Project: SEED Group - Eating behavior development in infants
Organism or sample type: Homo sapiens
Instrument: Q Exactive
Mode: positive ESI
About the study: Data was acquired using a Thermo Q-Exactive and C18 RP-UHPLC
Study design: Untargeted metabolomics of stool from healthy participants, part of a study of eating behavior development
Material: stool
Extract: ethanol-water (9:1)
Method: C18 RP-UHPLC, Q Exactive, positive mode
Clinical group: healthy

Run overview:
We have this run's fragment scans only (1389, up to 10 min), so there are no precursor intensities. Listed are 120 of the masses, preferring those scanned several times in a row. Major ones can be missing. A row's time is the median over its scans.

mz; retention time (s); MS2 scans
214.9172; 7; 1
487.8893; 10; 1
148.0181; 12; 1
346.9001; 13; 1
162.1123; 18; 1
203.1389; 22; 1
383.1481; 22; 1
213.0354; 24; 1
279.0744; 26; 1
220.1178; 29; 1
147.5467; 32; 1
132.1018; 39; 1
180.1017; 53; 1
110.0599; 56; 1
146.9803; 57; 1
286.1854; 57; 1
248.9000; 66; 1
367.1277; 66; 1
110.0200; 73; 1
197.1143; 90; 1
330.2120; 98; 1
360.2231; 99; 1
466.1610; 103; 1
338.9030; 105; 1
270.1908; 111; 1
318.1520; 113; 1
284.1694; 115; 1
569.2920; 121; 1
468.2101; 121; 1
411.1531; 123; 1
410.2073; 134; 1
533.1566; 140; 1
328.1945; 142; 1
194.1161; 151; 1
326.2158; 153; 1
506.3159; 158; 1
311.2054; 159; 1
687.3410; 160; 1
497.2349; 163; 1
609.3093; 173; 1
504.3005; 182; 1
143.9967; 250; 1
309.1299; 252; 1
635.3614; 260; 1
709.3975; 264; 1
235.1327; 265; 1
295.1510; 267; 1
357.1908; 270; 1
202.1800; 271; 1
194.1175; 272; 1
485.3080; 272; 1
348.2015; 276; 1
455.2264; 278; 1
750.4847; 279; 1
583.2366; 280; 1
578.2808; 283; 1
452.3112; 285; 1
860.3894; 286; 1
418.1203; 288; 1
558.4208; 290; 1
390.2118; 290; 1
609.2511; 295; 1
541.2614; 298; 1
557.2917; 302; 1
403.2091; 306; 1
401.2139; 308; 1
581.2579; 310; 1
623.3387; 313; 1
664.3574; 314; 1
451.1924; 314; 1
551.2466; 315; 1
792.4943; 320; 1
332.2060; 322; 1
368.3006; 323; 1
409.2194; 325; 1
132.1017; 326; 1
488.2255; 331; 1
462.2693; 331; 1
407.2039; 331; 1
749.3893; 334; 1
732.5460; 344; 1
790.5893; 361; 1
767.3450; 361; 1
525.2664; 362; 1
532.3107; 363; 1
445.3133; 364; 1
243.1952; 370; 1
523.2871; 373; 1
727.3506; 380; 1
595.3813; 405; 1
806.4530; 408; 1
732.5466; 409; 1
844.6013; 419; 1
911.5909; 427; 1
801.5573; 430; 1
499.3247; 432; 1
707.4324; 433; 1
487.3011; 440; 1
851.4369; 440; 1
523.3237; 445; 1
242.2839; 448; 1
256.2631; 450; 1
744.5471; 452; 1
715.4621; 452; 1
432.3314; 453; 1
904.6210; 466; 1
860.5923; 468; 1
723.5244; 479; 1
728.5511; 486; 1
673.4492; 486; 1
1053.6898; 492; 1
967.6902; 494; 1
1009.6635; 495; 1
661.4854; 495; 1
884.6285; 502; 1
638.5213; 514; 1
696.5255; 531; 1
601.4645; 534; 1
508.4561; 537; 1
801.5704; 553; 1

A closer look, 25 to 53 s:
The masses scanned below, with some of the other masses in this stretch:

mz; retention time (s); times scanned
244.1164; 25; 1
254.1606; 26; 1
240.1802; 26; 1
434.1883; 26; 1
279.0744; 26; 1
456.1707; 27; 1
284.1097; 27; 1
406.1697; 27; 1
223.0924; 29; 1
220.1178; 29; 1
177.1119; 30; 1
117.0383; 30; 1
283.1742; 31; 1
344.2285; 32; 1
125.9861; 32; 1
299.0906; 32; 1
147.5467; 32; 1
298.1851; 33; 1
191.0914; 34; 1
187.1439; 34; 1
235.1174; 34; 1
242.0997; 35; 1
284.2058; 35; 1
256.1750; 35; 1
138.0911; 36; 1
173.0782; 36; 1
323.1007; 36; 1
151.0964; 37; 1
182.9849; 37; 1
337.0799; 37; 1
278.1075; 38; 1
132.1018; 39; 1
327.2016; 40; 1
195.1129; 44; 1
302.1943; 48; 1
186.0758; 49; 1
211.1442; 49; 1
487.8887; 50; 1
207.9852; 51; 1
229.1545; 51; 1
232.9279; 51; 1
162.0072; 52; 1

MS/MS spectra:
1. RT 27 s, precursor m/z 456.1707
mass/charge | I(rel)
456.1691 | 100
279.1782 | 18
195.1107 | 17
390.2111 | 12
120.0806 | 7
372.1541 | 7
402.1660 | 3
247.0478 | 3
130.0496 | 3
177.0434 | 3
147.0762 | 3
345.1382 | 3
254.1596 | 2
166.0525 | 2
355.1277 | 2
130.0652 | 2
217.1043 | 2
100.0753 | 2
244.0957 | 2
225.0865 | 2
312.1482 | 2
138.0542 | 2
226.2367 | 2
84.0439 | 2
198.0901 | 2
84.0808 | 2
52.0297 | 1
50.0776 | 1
Ion formula probably C17H30NO13+. A better scan would help confirm this.

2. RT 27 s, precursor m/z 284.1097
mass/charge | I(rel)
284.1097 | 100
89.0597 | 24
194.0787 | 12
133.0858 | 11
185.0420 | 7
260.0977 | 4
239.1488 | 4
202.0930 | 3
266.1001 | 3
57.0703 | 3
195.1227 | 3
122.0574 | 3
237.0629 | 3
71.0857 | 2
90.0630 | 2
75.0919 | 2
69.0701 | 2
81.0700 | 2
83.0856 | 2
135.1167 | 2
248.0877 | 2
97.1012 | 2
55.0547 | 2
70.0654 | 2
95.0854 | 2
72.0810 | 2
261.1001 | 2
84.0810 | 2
Ion formula probably C11H19NNaO6+. (p = 0.60).
Fragment ions:
m/z 55.0547 C4H7+
m/z 57.0703 C4H9+
m/z 69.0701 C5H9+
m/z 70.0654 C4H8N+
m/z 71.0857 C5H11+
m/z 72.0810 C4H10N+
m/z 81.0700 C6H9+
m/z 83.0856 C6H11+
m/z 84.0810 C5H10N+
m/z 89.0597 C4H9O2+
m/z 95.0854 C7H11+
m/z 97.1012 C7H13+
m/z 122.0574 C5H9NNaO+
m/z 135.1167 C10H15+
m/z 185.0420 C6H10NaO5+ loss of C5H9NO
m/z 194.0787 C8H13NNaO3+ loss of C3H6O3
m/z 266.1001 C11H17NNaO5+ loss of H2O
m/z 284.1097 precursor

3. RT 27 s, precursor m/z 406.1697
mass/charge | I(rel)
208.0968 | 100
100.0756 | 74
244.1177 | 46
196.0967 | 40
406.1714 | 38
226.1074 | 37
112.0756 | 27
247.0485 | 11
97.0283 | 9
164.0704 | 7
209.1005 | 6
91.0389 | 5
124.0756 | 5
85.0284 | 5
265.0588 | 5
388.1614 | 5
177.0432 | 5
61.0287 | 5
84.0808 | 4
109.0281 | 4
Composition C17H28NO10+; not identified further. (p = 1.00).
Fragment ions:
m/z 61.0287 C2H5O2+
m/z 84.0808 C5H10N+
m/z 85.0284 C4H5O2+
m/z 91.0389 C3H7O3+
m/z 97.0283 C5H5O2+
m/z 100.0756 C5H10NO+
m/z 112.0756 C6H10NO+
m/z 124.0756 C7H10NO+
m/z 164.0704 C9H10NO2+
m/z 196.0967 C10H14NO3+
m/z 208.0968 C11H14NO3+
m/z 226.1074 C11H16NO4+
m/z 244.1177 C11H18NO5+
m/z 388.1614 C17H26NO9+ loss of H2O
m/z 406.1714 precursor

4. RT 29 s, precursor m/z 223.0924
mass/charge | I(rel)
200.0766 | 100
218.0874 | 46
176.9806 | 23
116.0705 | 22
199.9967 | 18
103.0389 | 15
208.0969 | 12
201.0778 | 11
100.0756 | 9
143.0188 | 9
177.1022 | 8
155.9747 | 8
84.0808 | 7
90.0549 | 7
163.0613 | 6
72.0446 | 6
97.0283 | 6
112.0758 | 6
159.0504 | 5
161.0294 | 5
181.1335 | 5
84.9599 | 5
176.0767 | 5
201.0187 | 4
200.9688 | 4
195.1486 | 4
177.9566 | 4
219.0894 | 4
Small ions: 116.0705 C5H10NO2+, 103.0389 C4H7O3+, 90.0549 C3H8NO2+, 72.0446 C3H6NO+.

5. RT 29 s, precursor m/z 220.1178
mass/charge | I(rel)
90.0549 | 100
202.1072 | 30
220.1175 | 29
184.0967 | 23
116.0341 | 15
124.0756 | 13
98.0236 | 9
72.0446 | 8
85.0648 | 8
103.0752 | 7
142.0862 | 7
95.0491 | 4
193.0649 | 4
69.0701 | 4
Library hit: pantothenic acid; C9H17NO5; [M+H]+; CC(C)(CO)C(O)C(=O)NCCC(=O)O.
Fragment ions:
m/z 69.0701 C5H9+
m/z 72.0446 C3H6NO+
m/z 85.0648 C5H9O+
m/z 90.0549 C3H8NO2+
m/z 95.0491 C6H7O+
m/z 98.0236 C4H4NO2+
m/z 103.0752 C5H11O2+ (piece *C(O)C(C)(C)CO)
m/z 116.0341 C4H6NO3+ (piece *C(=O)NCCC(=O)O)
m/z 124.0756 C7H10NO+
m/z 142.0862 C7H12NO2+ loss of C2H6O3
m/z 184.0967 C9H14NO3+ loss of 2 H2O
m/z 202.1072 C9H16NO4+ loss of H2O
m/z 220.1175 precursor

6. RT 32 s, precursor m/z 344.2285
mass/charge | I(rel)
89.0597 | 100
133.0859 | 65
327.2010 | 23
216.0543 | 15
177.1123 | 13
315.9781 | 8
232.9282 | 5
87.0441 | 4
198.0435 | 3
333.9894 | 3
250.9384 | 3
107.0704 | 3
Best structure, with high confidence: heptaethylene glycol, OCCOCCOCCOCCOCCOCCOCCO (C14H30O8, [M+NH4]+). (p = 0.94).
Fragment ions:
m/z 89.0597 C4H9O2+ (piece *CCOCCO)
m/z 327.2010 C14H31O8+ loss of NH3
Ranked candidates for C14H30O8 [M+NH4]+:
heptaethylene glycol, OCCOCCOCCOCCOCCOCCOCCO 0.94
other 0.06

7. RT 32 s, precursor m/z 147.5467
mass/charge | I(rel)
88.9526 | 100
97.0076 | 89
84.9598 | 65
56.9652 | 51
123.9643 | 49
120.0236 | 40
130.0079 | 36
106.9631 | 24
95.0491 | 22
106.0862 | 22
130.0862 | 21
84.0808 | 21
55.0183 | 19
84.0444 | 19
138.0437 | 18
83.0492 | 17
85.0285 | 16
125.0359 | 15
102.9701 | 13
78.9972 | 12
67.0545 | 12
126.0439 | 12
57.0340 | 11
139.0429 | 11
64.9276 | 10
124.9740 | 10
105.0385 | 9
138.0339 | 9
No annotation.

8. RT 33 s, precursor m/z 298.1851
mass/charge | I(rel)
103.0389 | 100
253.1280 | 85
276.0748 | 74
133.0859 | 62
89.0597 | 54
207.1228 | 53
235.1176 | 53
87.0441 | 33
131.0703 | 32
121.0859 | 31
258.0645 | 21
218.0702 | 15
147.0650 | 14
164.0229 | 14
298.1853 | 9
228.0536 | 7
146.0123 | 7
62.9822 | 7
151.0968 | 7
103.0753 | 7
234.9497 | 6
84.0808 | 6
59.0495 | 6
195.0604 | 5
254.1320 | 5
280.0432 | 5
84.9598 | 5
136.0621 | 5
Ion C12H28NO7+, likely [M+NH4]+ of C12H24O7; structure open. (p = 0.94).
Fragment ions:
m/z 59.0495 C3H7O+
m/z 87.0441 C4H7O2+
m/z 89.0597 C4H9O2+
m/z 103.0389 C4H7O3+
m/z 103.0753 C5H11O2+
m/z 121.0859 C5H13O3+
m/z 131.0703 C6H11O3+
m/z 147.0650 C6H11O4+
m/z 151.0968 C6H15O4+
m/z 207.1228 C9H19O5+ loss of C3H9NO2
m/z 235.1176 C10H19O6+
m/z 253.1280 C10H21O7+ loss of C2H7N
m/z 298.1853 precursor
Ranked candidates for C12H24O7 [M+NH4]+:
CCOC(=O)COCCOCCOCCOCCO 0.48
other 0.52

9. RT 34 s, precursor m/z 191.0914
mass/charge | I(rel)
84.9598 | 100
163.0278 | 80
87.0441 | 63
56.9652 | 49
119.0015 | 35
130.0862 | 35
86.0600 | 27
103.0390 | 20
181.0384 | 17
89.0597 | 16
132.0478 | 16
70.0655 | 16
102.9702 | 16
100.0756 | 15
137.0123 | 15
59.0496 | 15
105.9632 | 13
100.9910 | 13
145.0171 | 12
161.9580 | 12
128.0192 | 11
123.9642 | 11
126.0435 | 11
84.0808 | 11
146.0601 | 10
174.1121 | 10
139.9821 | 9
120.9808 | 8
Precursor loses C5H8O4 to 59.0496. Small ions: 130.0862 C6H12NO2+, 103.0390 C4H7O3+, 89.0597 C4H9O2+, 87.0441 C4H7O2+, 86.0600 C4H8NO+, 84.0808 C5H10N+, 70.0655 C4H8N+, 59.0496 C3H7O+. Often a marker: 89.0597 (polyethylene glycol unit), 70.0655 (proline immonium); isomers are possible.

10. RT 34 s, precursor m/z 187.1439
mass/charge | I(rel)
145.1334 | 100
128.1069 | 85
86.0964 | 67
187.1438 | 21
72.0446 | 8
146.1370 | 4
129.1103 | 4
C9H18N2O2, seen as [M+H]+. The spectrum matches N-(5-acetamidopentyl)acetamide, CC(=O)NCCCCCNC(C)=O (MSI level 2).
Fragment ions:
m/z 72.0446 C3H6NO+
m/z 86.0964 C5H12N+
m/z 128.1069 C7H14NO+ (piece *CCCCCNC(C)=O)
m/z 145.1334 C7H17N2O+ loss of C2H2O
m/z 187.1438 precursor

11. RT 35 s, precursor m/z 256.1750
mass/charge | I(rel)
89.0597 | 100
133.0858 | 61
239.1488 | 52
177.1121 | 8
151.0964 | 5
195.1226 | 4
Level 3: C10H22O6 | [M+NH4]+ | pentaethylene glycol or isomer | OCCOCCOCCOCCOCCO.
Fragment ions:
m/z 89.0597 C4H9O2+

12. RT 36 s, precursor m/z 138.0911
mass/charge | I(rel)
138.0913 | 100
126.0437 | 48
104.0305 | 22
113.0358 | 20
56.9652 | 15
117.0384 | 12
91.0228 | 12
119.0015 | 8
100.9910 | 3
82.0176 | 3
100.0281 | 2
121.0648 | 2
Composition C8H12NO+; not identified further. A better scan would help confirm this. Much of the strong signal is not assigned to this ion.

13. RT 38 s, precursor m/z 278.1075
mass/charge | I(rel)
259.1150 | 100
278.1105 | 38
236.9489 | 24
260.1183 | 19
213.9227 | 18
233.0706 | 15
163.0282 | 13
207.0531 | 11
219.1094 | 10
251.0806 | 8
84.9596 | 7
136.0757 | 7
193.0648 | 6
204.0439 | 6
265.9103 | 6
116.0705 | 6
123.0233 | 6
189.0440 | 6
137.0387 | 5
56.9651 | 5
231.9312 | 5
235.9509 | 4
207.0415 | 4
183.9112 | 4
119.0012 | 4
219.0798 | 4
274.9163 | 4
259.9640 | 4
Small ions: 116.0705 C5H10NO2+.

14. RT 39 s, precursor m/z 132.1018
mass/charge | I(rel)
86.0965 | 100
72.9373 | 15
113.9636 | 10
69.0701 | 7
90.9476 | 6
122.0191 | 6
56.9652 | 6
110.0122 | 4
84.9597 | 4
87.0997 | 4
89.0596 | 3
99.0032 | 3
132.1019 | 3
Ion C6H14NO2+, likely [M+H]+ of C6H13NO2; structure open. (p = 0.98).
Fragment ions:
m/z 69.0701 C5H9+ loss of CH5NO2
m/z 86.0965 C5H12N+ loss of CH2O2
m/z 132.1019 precursor
Ranked candidates for C6H13NO2 [M+H]+:
Leucine, CC(C)CC(N)C(=O)O 0.25
Isoleucine, CCC(C)C(N)C(=O)O 0.12
Norleucine, CCCCC(N)C(=O)O 0.05
other 0.58

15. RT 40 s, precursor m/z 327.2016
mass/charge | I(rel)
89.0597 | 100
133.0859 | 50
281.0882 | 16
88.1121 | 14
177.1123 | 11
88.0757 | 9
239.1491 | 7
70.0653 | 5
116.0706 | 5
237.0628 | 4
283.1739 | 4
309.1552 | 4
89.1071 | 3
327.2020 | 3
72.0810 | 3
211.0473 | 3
Best structure, with high confidence: heptaethylene glycol, OCCOCCOCCOCCOCCOCCOCCO (C14H30O8, [M+H]+). (p = 0.91).
Fragment ions:
m/z 89.0597 C4H9O2+ (piece *CCOCCO)
m/z 239.1491 C10H23O6+ (piece *OCCOCCOCCOCCOCCO)
m/z 327.2020 precursor
Ranked candidates for C14H30O8 [M+H]+:
heptaethylene glycol, OCCOCCOCCOCCOCCOCCOCCO 0.91
other 0.09

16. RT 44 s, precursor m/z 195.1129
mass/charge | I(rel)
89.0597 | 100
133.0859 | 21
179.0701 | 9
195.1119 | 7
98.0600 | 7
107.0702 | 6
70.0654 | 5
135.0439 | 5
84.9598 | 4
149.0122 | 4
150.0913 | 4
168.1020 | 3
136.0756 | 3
Ion formula probably C10H15N2O2+. (p = 0.88).
Fragment ions:
m/z 70.0654 C4H8N+
m/z 98.0600 C5H8NO+ loss of C5H7NO
m/z 135.0439 C8H7O2+ loss of C2H8N2
m/z 195.1119 precursor
Ranked candidates for C10H14N2O2 [M+H]+:
O=C1C2CCCN2C(=O)C2CCCN12 0.17
other 0.83

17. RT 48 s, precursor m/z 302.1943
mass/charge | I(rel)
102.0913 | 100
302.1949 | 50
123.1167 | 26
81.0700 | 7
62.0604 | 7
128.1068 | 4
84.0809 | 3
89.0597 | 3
[M+H]+ of C15H27NO5; best candidate, uncertain: CC1(C)CC(OC(=O)CCC(=O)O)CC(C)(C)N1CCO. (p = 0.65).
Fragment ions:
m/z 62.0604 C2H8NO+
m/z 81.0700 C6H9+
m/z 102.0913 C5H12NO+
m/z 123.1167 C9H15+
m/z 302.1949 precursor
Ranked candidates for C15H27NO5 [M+H]+:
CC1(C)CC(OC(=O)CCC(=O)O)CC(C)(C)N1CCO 0.65
CC1(C)CC(O)CC(C)(C)N1CCOC(=O)CCC(=O)O 0.05
CCON1C(C)(C)CC(OC(=O)CCC(=O)O)CC1(C)C 0.04
CC(O)N1C(C)(C)CC(OC(=O)CCC(=O)O)CC1(C)C 0.03
other 0.23

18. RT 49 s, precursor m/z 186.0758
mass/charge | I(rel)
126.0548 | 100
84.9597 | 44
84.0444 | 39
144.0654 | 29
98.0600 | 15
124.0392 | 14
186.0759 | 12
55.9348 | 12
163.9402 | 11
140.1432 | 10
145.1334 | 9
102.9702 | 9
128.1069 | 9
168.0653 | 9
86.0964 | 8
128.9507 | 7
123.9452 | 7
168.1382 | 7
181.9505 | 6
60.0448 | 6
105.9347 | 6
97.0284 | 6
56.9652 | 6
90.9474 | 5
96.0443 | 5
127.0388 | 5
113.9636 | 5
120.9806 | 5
Composition C8H12NO4+; not identified further. (p = 1.00).
Fragment ions:
m/z 60.0448 C2H6NO+
m/z 84.0444 C4H6NO+
m/z 86.0964 C5H12N+ loss of C3O4
m/z 96.0443 C5H6NO+ loss of C3H6O3
m/z 97.0284 C5H5O2+ loss of C3H7NO2
m/z 98.0600 C5H8NO+ loss of C3H4O3
m/z 124.0392 C6H6NO2+ loss of C2H6O2
m/z 126.0548 C6H8NO2+ loss of C2H4O2
m/z 127.0388 C6H7O3+ loss of C2H5NO
m/z 144.0654 C6H10NO3+ loss of C2H2O
m/z 168.0653 C8H10NO3+ loss of H2O
m/z 186.0759 precursor
Ranked candidates for C8H13NO5 [M+H-H2O]+:
CC(=O)NC1C2OCC(O2)C(O)C1O 0.17
other 0.83

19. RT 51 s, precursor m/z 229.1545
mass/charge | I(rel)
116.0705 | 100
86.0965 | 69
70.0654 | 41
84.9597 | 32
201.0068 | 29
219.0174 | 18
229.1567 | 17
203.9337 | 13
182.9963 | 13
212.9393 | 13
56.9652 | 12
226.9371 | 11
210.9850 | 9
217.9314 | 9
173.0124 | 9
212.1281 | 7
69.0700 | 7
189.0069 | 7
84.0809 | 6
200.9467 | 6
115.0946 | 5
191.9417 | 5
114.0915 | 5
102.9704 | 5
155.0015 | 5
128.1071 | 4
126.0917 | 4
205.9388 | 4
[M+H]+ of C11H20N2O3; a weak lead is H-Ile-Pro-OH, CCC(C)C(N)C(=O)N1CCCC1C(=O)O or something close to it. (p = 0.53).
Fragment ions:
m/z 69.0700 C5H9+
m/z 70.0654 C4H8N+
m/z 84.0809 C5H10N+
m/z 86.0965 C5H12N+
m/z 114.0915 C6H12NO+
m/z 116.0705 C5H10NO2+
m/z 126.0917 C7H12NO+
m/z 128.1071 C7H14NO+
m/z 212.1281 C11H18NO3+ loss of NH3
m/z 229.1567 precursor
Ranked candidates for C11H20N2O3 [M+H]+:
H-Ile-Pro-OH, CCC(C)C(N)C(=O)N1CCCC1C(=O)O 0.21
Leucylproline, CC(C)CC(N)C(=O)N1CCCC1C(=O)O 0.10
other 0.69

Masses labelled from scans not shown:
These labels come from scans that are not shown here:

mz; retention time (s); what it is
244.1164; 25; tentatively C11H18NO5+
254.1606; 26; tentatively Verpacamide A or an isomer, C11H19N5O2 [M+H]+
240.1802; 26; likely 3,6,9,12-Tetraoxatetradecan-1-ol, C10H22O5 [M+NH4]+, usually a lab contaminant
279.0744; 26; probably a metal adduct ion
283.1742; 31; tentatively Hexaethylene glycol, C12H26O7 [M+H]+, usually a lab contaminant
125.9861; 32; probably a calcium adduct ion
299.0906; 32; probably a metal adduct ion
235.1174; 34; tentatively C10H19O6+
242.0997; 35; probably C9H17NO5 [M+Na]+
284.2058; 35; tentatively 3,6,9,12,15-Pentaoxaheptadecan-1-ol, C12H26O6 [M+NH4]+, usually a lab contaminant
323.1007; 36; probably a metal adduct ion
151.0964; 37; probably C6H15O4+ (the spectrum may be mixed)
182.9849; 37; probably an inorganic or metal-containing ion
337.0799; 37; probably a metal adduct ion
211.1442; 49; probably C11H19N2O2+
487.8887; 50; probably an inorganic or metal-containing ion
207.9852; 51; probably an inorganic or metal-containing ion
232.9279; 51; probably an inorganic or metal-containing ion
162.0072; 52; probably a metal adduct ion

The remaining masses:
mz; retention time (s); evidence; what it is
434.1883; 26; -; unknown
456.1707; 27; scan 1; tentatively C17H30NO13+
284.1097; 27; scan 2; tentatively C11H19NNaO6+
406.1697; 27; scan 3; C17H28NO10+
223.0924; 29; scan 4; unknown
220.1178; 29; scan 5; putatively pantothenic acid, C9H17NO5 [M+H]+
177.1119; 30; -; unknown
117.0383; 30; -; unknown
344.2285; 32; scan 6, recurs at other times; heptaethylene glycol, C14H30O8 [M+NH4]+, usually a lab contaminant (perhaps background, or a peak's tail)
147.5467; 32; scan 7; unknown
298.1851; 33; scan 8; probably C12H24O7 [M+NH4]+
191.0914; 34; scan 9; unknown
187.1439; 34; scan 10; putatively N-(5-acetamidopentyl)acetamide, C9H18N2O2 [M+H]+
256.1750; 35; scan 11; tentatively pentaethylene glycol or an isomer, C10H22O6 [M+NH4]+, usually a lab contaminant
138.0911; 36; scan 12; probably C8H12NO+ (the spectrum may be mixed)
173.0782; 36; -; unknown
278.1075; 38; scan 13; unknown
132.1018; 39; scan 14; probably C6H13NO2 [M+H]+
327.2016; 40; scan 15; heptaethylene glycol, C14H30O8 [M+H]+, usually a lab contaminant
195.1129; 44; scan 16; tentatively C10H15N2O2+
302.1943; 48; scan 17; tentatively CC1(C)CC(OC(=O)CCC(=O)O)CC(C)(C)N1CCO, C15H27NO5 [M+H]+, usually a lab contaminant
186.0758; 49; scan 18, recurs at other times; C8H12NO4+ (perhaps background, or a peak's tail)
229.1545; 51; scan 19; tentatively H-Ile-Pro-OH or an isomer, C11H20N2O3 [M+H]+